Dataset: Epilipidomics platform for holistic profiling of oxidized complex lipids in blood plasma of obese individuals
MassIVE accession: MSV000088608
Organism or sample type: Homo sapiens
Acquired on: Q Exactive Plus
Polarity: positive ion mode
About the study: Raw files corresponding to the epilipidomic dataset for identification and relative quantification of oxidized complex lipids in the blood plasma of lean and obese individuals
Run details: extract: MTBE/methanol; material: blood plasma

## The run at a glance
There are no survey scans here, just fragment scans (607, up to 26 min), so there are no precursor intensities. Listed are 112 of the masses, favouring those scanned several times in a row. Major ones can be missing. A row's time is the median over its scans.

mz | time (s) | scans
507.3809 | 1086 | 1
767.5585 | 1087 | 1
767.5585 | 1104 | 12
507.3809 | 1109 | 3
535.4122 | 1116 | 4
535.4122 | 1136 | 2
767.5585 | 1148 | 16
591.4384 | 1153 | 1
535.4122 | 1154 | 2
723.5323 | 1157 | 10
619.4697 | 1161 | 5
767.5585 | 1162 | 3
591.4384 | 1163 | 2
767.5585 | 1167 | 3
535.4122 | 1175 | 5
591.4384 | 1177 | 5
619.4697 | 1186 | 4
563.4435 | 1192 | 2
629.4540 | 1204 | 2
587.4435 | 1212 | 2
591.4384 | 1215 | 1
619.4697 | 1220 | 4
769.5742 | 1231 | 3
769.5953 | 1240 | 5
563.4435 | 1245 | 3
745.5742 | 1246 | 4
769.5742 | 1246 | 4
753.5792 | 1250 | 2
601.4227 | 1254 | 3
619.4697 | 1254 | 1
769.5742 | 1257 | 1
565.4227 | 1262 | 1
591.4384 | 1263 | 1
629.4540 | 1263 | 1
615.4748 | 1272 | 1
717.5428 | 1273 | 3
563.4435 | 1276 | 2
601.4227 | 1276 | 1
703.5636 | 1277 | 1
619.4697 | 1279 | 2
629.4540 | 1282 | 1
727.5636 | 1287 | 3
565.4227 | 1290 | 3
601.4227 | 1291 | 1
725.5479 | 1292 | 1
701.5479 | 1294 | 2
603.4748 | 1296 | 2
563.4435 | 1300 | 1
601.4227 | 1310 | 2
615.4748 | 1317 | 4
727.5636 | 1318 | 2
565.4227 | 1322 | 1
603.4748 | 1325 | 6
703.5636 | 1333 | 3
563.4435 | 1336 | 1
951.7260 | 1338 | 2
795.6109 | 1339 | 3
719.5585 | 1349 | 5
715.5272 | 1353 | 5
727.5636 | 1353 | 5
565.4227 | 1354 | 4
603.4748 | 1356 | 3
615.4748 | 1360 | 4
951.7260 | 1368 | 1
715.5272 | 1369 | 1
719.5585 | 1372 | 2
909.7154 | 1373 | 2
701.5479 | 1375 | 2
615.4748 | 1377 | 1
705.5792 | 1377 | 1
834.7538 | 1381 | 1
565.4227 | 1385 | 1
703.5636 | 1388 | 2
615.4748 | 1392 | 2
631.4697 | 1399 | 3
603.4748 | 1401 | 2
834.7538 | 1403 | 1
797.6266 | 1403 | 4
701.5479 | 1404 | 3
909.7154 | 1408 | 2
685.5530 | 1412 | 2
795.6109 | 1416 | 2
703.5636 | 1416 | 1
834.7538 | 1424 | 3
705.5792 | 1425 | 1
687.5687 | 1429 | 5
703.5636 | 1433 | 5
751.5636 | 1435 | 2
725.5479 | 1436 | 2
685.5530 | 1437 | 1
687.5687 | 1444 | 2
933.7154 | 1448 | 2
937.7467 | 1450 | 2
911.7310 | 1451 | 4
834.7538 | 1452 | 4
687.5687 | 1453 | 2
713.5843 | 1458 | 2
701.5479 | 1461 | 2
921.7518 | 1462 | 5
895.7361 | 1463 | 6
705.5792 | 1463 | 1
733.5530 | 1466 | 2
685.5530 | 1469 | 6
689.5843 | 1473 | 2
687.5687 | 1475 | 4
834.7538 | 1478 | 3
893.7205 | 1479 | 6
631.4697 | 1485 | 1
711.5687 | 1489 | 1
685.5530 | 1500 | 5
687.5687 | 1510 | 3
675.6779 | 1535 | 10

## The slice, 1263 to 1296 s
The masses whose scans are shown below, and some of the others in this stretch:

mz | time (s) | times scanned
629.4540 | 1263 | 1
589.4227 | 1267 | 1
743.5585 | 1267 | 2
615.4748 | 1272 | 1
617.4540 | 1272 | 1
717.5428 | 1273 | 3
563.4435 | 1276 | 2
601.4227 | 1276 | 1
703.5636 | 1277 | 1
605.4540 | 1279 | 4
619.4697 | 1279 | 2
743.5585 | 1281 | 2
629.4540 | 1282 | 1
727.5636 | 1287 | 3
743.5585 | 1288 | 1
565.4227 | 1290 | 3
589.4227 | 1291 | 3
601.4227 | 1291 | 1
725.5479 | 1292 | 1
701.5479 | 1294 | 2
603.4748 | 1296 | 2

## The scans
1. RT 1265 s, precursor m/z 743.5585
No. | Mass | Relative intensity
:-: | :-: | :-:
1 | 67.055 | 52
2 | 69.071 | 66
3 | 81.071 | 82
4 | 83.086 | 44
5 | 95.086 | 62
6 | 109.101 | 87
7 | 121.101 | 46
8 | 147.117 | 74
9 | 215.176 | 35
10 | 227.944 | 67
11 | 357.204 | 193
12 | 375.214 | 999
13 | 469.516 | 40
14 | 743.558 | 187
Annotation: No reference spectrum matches. Formula: undetermined. Low-mass fragments fit 147.117 C11H15+, 109.101 C8H13+, 95.086 C7H11+, 81.071 C6H9+, 67.055 C5H7+.

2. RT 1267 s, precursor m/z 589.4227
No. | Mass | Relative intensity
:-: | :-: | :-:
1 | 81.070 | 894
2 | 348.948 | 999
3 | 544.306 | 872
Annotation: Tentative composition C32H62O7P+. A better scan would help confirm this.

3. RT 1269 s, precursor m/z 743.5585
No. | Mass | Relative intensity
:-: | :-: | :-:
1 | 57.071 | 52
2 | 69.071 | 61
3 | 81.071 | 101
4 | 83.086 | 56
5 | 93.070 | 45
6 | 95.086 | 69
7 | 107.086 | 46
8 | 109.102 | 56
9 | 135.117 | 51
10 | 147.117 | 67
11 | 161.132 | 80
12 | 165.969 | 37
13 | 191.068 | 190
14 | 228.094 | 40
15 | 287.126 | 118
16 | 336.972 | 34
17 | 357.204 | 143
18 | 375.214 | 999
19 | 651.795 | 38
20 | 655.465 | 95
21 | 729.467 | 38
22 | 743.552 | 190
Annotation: Tentative composition C47H76NaO5+.

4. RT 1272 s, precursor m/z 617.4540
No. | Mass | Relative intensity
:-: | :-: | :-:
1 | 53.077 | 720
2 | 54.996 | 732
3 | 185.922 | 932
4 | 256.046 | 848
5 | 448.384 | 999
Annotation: Tentative composition C34H66O7P+. A better scan would help confirm this. Some main peaks are unassigned, so the spectrum may be mixed.

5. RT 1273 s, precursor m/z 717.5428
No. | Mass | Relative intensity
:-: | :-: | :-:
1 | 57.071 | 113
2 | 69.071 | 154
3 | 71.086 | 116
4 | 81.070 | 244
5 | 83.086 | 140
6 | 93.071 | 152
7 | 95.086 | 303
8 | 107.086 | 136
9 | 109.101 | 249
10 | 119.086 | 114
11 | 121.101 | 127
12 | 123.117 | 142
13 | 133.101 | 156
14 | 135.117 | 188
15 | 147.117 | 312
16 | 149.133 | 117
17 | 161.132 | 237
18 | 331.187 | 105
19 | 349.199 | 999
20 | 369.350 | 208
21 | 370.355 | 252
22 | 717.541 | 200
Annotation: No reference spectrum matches. Formula: undetermined. Low-mass fragments fit 149.133 C11H17+, 119.086 C9H11+, 109.101 C8H13+, 107.086 C8H11+, 95.086 C7H11+, 93.071 C7H9+, 83.086 C6H11+, 81.070 C6H9+, 69.071 C5H9+.

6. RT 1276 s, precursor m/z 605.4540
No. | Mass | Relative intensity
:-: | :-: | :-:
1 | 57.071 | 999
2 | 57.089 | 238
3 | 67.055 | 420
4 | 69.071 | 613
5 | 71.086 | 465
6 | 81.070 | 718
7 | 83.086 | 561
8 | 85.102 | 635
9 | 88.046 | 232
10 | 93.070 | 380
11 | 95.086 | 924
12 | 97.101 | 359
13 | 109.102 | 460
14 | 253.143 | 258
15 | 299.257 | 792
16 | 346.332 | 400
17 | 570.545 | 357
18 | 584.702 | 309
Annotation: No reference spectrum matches. Formula: undetermined. Low-mass fragments fit 109.102 C8H13+, 97.101 C7H13+, 95.086 C7H11+, 93.070 C7H9+, 85.102 C6H13+, 83.086 C6H11+, 81.070 C6H9+, 67.055 C5H7+.

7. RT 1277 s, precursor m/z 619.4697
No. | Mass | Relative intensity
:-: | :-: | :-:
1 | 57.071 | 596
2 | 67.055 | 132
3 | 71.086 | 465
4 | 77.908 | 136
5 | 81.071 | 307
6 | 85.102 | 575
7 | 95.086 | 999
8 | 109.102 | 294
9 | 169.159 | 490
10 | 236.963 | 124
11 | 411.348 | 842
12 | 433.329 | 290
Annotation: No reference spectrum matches. Formula: undetermined. Low-mass fragments fit 169.159 C11H21O+, 109.102 C8H13+, 95.086 C7H11+, 85.102 C6H13+.

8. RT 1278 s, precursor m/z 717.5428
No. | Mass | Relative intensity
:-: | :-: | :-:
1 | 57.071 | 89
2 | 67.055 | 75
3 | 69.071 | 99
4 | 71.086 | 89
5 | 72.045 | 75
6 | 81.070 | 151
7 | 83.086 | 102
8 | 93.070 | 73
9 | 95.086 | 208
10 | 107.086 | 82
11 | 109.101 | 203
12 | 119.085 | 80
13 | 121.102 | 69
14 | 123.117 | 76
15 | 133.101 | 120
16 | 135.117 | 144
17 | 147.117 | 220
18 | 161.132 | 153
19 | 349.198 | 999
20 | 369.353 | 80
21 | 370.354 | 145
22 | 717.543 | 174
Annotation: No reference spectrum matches. Formula: undetermined. Low-mass fragments fit 147.117 C11H15+, 135.117 C10H15+, 121.102 C9H13+, 109.101 C8H13+, 107.086 C8H11+, 95.086 C7H11+, 93.070 C7H9+, 83.086 C6H11+, 81.070 C6H9+, 72.045 C3H6NO+, 71.086 C5H11+.

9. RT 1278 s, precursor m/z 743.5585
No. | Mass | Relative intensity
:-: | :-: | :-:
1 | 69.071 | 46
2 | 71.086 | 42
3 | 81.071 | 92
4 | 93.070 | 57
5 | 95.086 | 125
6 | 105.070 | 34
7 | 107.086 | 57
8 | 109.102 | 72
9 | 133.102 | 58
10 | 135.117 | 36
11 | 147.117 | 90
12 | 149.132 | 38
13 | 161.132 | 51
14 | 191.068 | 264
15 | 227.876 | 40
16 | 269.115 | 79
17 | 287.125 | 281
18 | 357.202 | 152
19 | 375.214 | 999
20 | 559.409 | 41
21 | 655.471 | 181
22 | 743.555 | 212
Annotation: Tentative composition C47H76NaO5+.

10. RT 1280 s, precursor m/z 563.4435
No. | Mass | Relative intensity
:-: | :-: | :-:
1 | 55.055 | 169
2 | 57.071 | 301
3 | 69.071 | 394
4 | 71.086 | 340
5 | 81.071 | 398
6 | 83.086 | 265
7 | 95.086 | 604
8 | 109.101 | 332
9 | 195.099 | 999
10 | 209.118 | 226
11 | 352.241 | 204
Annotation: Ion C36H60NaO3+, likely [M+Na]+ of C36H60O3; structure open. Likely class: Steroids and steroid derivatives. A better scan would help confirm this.
Peak formulas, by exact mass: 209.118: C12H17O3+; 109.101: C8H13+; 95.086: C7H11+; 83.086: C6H11+; 81.071: C6H9+; 71.086: C5H11+; 69.071: C5H9+; 57.071: C4H9+; 55.055: C4H7+
Ranked candidates for C36H60O3 [M+Na]+: 0.12 CC(=O)CCCCCCC(=O)OC1CCC2(C)C(=CCC3C2CCC2(C)C(C(C)CCCC(C)C)CCC32)C1; 0.11 CC(C)CCCC(C)C1CCC2C3CC=C4CC(OC(=O)CCCCCCCC=O)CCC4(C)C3CCC12C; 0.77 something else

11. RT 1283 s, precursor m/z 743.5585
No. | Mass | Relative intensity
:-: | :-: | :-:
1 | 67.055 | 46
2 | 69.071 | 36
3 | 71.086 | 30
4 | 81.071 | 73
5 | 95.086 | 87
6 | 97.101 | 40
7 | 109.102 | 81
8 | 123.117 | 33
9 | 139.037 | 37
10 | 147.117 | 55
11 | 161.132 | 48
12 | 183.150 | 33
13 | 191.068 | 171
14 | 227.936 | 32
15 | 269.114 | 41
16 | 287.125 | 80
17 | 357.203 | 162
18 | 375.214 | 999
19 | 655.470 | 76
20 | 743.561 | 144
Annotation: Tentative composition C47H76NaO5+.

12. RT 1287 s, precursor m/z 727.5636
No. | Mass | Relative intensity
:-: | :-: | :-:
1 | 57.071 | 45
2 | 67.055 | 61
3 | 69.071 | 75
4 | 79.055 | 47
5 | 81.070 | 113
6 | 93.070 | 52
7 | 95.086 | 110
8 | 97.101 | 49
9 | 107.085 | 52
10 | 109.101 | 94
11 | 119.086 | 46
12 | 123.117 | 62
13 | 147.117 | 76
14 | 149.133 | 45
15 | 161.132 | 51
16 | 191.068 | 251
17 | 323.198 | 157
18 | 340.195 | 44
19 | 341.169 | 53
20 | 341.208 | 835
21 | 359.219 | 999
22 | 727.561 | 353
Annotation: Tentative composition C47H76NaO4+.

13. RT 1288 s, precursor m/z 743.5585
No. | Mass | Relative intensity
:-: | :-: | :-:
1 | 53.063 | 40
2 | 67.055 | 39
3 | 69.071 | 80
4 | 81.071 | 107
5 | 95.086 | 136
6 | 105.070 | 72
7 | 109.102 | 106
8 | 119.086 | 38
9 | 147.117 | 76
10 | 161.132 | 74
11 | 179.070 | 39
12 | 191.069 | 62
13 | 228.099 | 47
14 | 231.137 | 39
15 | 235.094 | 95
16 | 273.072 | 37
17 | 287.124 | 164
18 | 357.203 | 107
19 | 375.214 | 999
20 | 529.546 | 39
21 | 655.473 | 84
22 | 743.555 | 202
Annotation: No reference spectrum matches. Formula: undetermined. Low-mass fragments fit 109.102 C8H13+, 105.070 C8H9+, 95.086 C7H11+, 81.071 C6H9+, 69.071 C5H9+.

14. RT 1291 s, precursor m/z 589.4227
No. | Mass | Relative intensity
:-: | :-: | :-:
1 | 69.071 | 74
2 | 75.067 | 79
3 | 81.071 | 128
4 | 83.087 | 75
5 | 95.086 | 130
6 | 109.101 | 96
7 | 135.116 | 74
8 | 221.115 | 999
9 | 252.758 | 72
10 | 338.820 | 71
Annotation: Tentative composition C32H62O7P+. A better scan would help confirm this. Some main peaks are unassigned, so the spectrum may be mixed.

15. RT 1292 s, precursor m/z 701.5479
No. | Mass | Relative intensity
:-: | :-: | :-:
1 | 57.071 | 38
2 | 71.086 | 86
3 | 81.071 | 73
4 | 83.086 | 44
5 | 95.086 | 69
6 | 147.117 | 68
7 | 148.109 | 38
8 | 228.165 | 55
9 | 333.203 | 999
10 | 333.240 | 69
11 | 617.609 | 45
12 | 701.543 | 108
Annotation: Tentative composition C45H74NaO4+.

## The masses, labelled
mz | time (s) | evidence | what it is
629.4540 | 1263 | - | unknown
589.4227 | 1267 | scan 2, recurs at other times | tentatively C32H62O7P+ (perhaps background, or a peak's tail)
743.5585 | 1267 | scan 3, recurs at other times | tentatively C47H76NaO5+ (perhaps background, or a peak's tail)
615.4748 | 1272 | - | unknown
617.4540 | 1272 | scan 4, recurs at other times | tentatively C34H66O7P+ (the spectrum may be mixed) (perhaps background, or a peak's tail)
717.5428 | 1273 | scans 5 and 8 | unknown
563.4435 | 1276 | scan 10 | probably C36H60O3 [M+Na]+
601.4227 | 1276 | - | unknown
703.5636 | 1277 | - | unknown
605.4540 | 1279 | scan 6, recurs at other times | unknown (perhaps background, or a peak's tail)
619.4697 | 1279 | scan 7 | unknown
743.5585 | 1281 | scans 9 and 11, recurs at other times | tentatively C47H76NaO5+ (perhaps background, or a peak's tail)
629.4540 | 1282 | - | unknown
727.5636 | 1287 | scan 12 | tentatively C47H76NaO4+
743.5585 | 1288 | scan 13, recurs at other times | unknown (perhaps background, or a peak's tail)
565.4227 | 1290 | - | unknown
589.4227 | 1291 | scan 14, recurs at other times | tentatively C32H62O7P+ (the spectrum may be mixed) (perhaps background, or a peak's tail)
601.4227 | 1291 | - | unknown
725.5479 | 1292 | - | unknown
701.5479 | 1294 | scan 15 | tentatively C45H74NaO4+
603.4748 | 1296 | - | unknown